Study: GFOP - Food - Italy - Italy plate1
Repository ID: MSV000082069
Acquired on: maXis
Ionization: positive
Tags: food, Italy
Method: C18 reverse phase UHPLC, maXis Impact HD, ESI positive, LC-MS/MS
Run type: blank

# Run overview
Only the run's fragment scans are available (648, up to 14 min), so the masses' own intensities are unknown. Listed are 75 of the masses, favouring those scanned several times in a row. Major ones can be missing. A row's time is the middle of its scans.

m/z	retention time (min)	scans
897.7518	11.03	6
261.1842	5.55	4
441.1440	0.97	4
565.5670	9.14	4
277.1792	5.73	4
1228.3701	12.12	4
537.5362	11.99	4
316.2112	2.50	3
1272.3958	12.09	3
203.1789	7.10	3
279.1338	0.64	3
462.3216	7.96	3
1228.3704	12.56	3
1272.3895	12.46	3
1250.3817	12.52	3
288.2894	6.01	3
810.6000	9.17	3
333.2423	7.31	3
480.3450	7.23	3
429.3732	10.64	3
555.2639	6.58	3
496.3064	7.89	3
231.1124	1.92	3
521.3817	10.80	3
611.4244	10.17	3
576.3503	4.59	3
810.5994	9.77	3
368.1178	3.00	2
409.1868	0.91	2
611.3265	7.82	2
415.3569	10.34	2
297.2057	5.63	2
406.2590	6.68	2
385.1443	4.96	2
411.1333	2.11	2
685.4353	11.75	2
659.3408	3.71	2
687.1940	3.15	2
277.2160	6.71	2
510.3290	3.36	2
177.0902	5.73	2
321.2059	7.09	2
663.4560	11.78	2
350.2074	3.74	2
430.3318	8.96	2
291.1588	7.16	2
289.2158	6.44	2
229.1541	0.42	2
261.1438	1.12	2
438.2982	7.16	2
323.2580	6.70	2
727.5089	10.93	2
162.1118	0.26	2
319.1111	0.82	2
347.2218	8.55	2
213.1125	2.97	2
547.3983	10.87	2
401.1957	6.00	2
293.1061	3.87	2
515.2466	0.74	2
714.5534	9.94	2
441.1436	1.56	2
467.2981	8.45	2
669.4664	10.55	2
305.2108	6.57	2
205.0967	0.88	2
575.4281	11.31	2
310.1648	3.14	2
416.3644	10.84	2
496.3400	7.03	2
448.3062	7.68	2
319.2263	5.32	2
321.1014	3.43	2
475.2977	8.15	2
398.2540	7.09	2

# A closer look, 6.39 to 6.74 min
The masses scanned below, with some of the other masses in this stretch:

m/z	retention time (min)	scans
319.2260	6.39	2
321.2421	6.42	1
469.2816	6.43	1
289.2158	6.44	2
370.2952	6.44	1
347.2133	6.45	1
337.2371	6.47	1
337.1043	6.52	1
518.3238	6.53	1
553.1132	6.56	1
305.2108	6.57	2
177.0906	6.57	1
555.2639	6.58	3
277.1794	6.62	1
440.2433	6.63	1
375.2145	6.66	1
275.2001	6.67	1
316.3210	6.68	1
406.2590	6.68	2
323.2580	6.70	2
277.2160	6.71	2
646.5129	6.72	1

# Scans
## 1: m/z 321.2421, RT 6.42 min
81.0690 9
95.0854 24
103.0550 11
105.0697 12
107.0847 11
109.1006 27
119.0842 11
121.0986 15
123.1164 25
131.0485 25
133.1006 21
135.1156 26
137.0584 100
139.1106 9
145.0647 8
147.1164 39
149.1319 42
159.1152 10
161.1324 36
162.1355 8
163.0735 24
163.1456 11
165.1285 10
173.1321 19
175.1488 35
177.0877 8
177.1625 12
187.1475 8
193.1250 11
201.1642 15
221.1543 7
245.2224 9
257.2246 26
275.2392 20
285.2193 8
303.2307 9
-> Composition C20H33O3+; not identified further.
Fragment ions: m/z 81.0690 C6H9+ | m/z 95.0854 C7H11+ | m/z 103.0550 C8H7+ | m/z 105.0697 C8H9+ | m/z 107.0847 C8H11+ | m/z 109.1006 C8H13+ | m/z 119.0842 C9H11+ | m/z 123.1164 C9H15+ | m/z 131.0485 C9H7O+ | m/z 133.1006 C10H13+ | m/z 135.1156 C10H15+ | m/z 137.0584 C8H9O2+ | m/z 139.1106 C9H15O+ | m/z 145.0647 C10H9O+ | m/z 147.1164 C11H15+ | m/z 149.1319 C11H17+ | m/z 159.1152 C12H15+ | m/z 161.1324 C12H17+ | m/z 173.1321 C13H17+ | m/z 177.1625 C13H21+ | m/z 187.1475 C14H19+ | m/z 201.1642 C15H21+ | m/z 221.1543 C14H21O2+ | m/z 257.2246 C19H29+ | m/z 285.2193 C20H29O+ | m/z 303.2307 C20H31O2+

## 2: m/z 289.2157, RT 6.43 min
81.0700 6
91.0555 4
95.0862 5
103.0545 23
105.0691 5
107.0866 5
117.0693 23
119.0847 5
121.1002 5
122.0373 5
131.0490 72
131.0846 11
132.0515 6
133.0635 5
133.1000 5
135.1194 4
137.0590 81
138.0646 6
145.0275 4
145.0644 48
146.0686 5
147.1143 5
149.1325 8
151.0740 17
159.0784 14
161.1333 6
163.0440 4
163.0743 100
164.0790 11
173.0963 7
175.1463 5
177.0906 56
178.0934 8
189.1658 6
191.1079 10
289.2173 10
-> Composition C19H29O2+; not identified further.
Fragment ions: m/z 81.0700 C6H9+ | m/z 95.0862 C7H11+ | m/z 103.0545 C8H7+ | m/z 105.0691 C8H9+ | m/z 117.0693 C9H9+ | m/z 119.0847 C9H11+ | m/z 121.1002 C9H13+ | m/z 131.0490 C9H7O+ | m/z 131.0846 C10H11+ | m/z 133.0635 C9H9O+ | m/z 133.1000 C10H13+ | m/z 137.0590 C8H9O2+ | m/z 145.0644 C10H9O+ | m/z 149.1325 C11H17+ | m/z 151.0740 C9H11O2+ | m/z 163.0743 C10H11O2+ | m/z 173.0963 C12H13O+ | m/z 175.1463 C13H19+ | m/z 177.0906 C11H13O2+ | m/z 289.2173 C19H29O2+ (precursor)

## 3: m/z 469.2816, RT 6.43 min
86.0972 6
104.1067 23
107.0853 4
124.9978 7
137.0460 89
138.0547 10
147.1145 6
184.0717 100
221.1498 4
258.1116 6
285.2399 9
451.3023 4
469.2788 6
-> Fragments with one fitting formula: 104.1067 C5H14NO+, 86.0972 C5H12N+. Commonly read as 104.1067 (choline), though other structures fit.

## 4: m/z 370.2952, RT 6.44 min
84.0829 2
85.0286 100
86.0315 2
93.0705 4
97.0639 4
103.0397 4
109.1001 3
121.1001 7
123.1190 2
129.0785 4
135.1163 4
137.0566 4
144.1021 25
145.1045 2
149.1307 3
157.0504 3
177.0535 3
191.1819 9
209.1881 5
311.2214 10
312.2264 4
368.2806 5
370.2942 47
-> [M+H]+ of CAR 14:1, C21H39NO4 (rule-based lipid annotation). Double-bond position and branching are not determined.
Fragment ions: m/z 85.0286 C4H5O2+ | m/z 97.0639 C6H9O+ | m/z 103.0397 C4H7O3+ | m/z 121.1001 C9H13+ | m/z 144.1021 C7H14NO2+ | m/z 209.1881 C14H25O+ | m/z 311.2214 C18H31O4+ | m/z 370.2942 C21H40NO4+ (precursor)

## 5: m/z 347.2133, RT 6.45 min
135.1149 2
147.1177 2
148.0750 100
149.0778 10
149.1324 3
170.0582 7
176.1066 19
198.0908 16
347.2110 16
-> C23H27N2O+; most likely C23H26N2O as [M+H]+. No structure assigned.
Fragment ions: m/z 148.0750 C9H10NO+ | m/z 176.1066 C11H14NO+ | m/z 198.0908 C13H12NO+ | m/z 347.2110 C23H27N2O+ (precursor)

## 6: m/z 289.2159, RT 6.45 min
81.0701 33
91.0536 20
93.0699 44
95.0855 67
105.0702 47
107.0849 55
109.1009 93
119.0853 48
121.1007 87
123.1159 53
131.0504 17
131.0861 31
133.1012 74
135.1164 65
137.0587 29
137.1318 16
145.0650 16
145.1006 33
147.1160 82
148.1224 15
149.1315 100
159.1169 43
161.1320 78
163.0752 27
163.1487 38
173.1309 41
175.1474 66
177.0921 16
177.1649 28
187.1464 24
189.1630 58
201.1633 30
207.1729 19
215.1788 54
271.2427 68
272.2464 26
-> Composition C19H29O2+; not identified further. A better scan would help confirm this.
Fragment ions: m/z 81.0701 C6H9+ | m/z 91.0536 C7H7+ | m/z 93.0699 C7H9+ | m/z 95.0855 C7H11+ | m/z 105.0702 C8H9+ | m/z 107.0849 C8H11+ | m/z 109.1009 C8H13+ | m/z 119.0853 C9H11+ | m/z 121.1007 C9H13+ | m/z 123.1159 C9H15+ | m/z 131.0861 C10H11+ | m/z 133.1012 C10H13+ | m/z 135.1164 C10H15+ | m/z 137.0587 C8H9O2+ | m/z 137.1318 C10H17+ | m/z 145.0650 C10H9O+ | m/z 145.1006 C11H13+ | m/z 147.1160 C11H15+ | m/z 149.1315 C11H17+ | m/z 159.1169 C12H15+ | m/z 161.1320 C12H17+ | m/z 163.0752 C10H11O2+ | m/z 163.1487 C12H19+ | m/z 173.1309 C13H17+ | m/z 175.1474 C13H19+ | m/z 187.1464 C14H19+ | m/z 189.1630 C14H21+ | m/z 201.1633 C15H21+ | m/z 207.1729 C14H23O+ | m/z 215.1788 C16H23+

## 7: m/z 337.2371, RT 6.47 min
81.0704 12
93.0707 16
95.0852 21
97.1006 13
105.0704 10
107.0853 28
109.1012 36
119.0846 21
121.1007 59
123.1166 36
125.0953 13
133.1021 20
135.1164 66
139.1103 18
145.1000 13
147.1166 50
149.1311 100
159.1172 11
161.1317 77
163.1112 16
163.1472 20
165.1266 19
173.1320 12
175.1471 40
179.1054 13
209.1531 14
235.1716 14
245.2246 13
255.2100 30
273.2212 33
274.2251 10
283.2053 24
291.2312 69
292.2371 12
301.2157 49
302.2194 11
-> C20H33O4+; most likely C20H32O4 as [M+H]+. No structure assigned.
Fragment ions: m/z 81.0704 C6H9+ | m/z 95.0852 C7H11+ | m/z 97.1006 C7H13+ | m/z 105.0704 C8H9+ | m/z 107.0853 C8H11+ | m/z 109.1012 C8H13+ | m/z 119.0846 C9H11+ | m/z 121.1007 C9H13+ | m/z 123.1166 C9H15+ | m/z 125.0953 C8H13O+ | m/z 135.1164 C10H15+ | m/z 139.1103 C9H15O+ | m/z 145.1000 C11H13+ | m/z 147.1166 C11H15+ | m/z 149.1311 C11H17+ | m/z 159.1172 C12H15+ | m/z 161.1317 C12H17+ | m/z 163.1112 C11H15O+ | m/z 163.1472 C12H19+ | m/z 165.1266 C11H17O+ | m/z 173.1320 C13H17+ | m/z 175.1471 C13H19+ | m/z 179.1054 C11H15O2+ | m/z 209.1531 C13H21O2+ | m/z 245.2246 C18H29+ | m/z 255.2100 C19H27+ | m/z 273.2212 C19H29O+ | m/z 283.2053 C20H27O+ | m/z 291.2312 C19H31O2+ | m/z 301.2157 C20H29O2+
Possible structures for C20H32O4 [M+H]+ (probability): Dihydroagathic acid, C=C1CCC2C(C)(C(=O)O)CCCC2(C)C1CCC(C)CC(=O)O (0.23) | something else (0.77)

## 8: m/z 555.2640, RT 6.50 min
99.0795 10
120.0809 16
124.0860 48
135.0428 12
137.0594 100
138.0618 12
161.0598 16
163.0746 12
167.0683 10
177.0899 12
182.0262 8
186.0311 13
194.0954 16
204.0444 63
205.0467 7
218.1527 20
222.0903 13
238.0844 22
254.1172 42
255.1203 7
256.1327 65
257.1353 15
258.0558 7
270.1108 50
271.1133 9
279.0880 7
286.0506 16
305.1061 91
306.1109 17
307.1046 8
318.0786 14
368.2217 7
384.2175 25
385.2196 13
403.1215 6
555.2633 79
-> Fragments with one fitting formula: 124.0860 C6H10N3+, 120.0809 C8H10N+. Commonly read as 120.0809 (phenylalanine immonium), though other structures fit.

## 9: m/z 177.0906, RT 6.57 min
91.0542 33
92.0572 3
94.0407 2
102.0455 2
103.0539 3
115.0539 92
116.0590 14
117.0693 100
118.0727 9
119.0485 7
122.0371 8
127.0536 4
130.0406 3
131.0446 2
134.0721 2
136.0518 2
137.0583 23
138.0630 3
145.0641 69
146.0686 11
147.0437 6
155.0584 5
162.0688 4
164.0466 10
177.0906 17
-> Composition C11H13O2+; not identified further.
Fragment ions: m/z 91.0542 C7H7+ | m/z 115.0539 C9H7+ | m/z 117.0693 C9H9+ | m/z 119.0485 C8H7O+ | m/z 127.0536 C10H7+ | m/z 137.0583 C8H9O2+ | m/z 145.0641 C10H9O+ | m/z 147.0437 C9H7O2+ | m/z 177.0906 C11H13O2+ (precursor)

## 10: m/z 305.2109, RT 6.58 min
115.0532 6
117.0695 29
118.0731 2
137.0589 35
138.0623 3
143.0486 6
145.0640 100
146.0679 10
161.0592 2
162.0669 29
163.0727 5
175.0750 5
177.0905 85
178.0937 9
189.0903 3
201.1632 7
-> Composition C19H29O3+; not identified further.
Fragment ions: m/z 115.0532 C9H7+ | m/z 117.0695 C9H9+ | m/z 137.0589 C8H9O2+ | m/z 143.0486 C10H7O+ | m/z 145.0640 C10H9O+ | m/z 162.0669 C10H10O2+• | m/z 175.0750 C11H11O2+ | m/z 177.0905 C11H13O2+ | m/z 201.1632 C15H21+

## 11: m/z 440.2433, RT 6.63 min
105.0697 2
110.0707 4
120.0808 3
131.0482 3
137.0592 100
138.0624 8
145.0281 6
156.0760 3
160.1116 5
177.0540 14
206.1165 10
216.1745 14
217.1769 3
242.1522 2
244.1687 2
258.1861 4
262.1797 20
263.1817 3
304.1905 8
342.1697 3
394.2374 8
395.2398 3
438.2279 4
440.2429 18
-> Ion formula probably C26H34NO5+.
Fragment ions: m/z 137.0592 C8H9O2+ | m/z 145.0281 C9H5O2+ | m/z 160.1116 C11H14N+ | m/z 177.0540 C10H9O3+ | m/z 206.1165 C12H16NO2+ | m/z 216.1745 C15H22N+ | m/z 258.1861 C17H24NO+ | m/z 262.1797 C16H24NO2+ | m/z 304.1905 C18H26NO3+ | m/z 394.2374 C25H32NO3+ | m/z 440.2429 C26H34NO5+ (precursor)

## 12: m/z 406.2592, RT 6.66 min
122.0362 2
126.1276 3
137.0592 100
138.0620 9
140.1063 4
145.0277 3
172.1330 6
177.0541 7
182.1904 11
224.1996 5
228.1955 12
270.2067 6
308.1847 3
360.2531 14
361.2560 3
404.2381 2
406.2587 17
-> C23H36NO5+; most likely C23H35NO5 as [M+H]+. No structure assigned.
Fragment ions: m/z 137.0592 C8H9O2+ | m/z 172.1330 C9H18NO2+ | m/z 177.0541 C10H9O3+ | m/z 182.1904 C12H24N+ | m/z 224.1996 C14H26NO+ | m/z 228.1955 C13H26NO2+ | m/z 270.2067 C15H28NO3+ | m/z 360.2531 C22H34NO3+ | m/z 406.2587 C23H36NO5+ (precursor)

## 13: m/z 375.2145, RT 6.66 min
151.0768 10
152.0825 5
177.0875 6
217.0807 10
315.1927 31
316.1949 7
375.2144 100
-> C20H32NaO5+; most likely C20H32O5 as [M+Na]+. No structure assigned.
Fragment ions: m/z 177.0875 C9H14NaO2+ | m/z 315.1927 C18H28NaO3+ | m/z 375.2144 C20H32NaO5+ (precursor)
Possible structures for C20H32O5 [M+Na]+ (probability): CCCCCC(CC(O)CCc1ccc(OC)c(OC)c1)OC(C)=O (0.42) | CCCCCC(O)CC(CCc1ccc(OC)c(OC)c1)OC(C)=O (0.15) | CCCCCC(O)CC(CCc1cc(OC)c(O)cc1C)OC(C)=O (in silico) (0.03) | something else (0.40)

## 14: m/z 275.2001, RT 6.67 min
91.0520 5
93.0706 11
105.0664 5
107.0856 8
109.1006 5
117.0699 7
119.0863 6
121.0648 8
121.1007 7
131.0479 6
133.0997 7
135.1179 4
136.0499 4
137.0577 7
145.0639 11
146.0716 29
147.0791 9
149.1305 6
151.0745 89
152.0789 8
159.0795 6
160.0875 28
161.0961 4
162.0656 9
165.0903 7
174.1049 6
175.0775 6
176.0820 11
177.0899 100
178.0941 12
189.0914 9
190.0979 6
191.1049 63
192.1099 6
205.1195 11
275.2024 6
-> Composition C18H27O2+; not identified further.
Fragment ions: m/z 93.0706 C7H9+ | m/z 107.0856 C8H11+ | m/z 109.1006 C8H13+ | m/z 117.0699 C9H9+ | m/z 121.0648 C8H9O+ | m/z 121.1007 C9H13+ | m/z 131.0479 C9H7O+ | m/z 133.0997 C10H13+ | m/z 145.0639 C10H9O+ | m/z 146.0716 C10H10O+• | m/z 147.0791 C10H11O+ | m/z 151.0745 C9H11O2+ | m/z 159.0795 C11H11O+ | m/z 160.0875 C11H12O+• | m/z 161.0961 C11H13O+ | m/z 165.0903 C10H13O2+ | m/z 176.0820 C11H12O2+• | m/z 177.0899 C11H13O2+ | m/z 189.0914 C12H13O2+ | m/z 191.1049 C12H15O2+ | m/z 275.2024 C18H27O2+ (precursor)
Possible structures for C18H28O3 [M+H-H2O]+ (probability): CCCCCCCC(O)C=Cc1ccc(OC)c(OC)c1 (in silico) (0.10) | something else (0.90)

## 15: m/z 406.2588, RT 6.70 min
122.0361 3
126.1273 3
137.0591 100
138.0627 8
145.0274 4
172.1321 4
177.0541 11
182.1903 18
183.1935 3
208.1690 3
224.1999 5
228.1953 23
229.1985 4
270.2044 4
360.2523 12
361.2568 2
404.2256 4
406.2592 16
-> C23H36NO5+; most likely C23H35NO5 as [M+H]+. No structure assigned.
Fragment ions: m/z 137.0591 C8H9O2+ | m/z 172.1321 C9H18NO2+ | m/z 177.0541 C10H9O3+ | m/z 182.1903 C12H24N+ | m/z 224.1999 C14H26NO+ | m/z 228.1953 C13H26NO2+ | m/z 360.2523 C22H34NO3+ | m/z 406.2592 C23H36NO5+ (precursor)

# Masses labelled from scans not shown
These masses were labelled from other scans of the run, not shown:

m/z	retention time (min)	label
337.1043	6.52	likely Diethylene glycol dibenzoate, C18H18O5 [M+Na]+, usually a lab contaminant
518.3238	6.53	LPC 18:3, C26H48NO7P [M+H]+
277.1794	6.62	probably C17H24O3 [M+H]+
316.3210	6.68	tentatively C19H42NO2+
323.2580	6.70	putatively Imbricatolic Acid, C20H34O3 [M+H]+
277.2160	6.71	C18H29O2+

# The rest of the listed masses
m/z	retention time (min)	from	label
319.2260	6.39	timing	probably [M+H-H2O]+ of the molecule that gives 337.2371 (C20H32O4)
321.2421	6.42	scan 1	C20H33O3+
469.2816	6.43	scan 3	not assigned
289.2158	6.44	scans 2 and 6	C19H29O2+
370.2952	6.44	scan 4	CAR 14:1, C21H39NO4 [M+H]+
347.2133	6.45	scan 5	probably C23H26N2O [M+H]+
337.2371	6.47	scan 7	probably C20H32O4 [M+H]+
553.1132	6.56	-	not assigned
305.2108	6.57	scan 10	C19H29O3+
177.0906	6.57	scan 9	C11H13O2+
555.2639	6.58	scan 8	not assigned
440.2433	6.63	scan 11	tentatively C26H34NO5+
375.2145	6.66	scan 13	probably C20H32O5 [M+Na]+
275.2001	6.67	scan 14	C18H27O2+
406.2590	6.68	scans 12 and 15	probably C23H35NO5 [M+H]+
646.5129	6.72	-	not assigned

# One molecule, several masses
- At 6.47 min, 2 masses probably come from one molecule, C20H32O4: 337.2371 [M+H]+ and 319.2260 [M+H-H2O]+.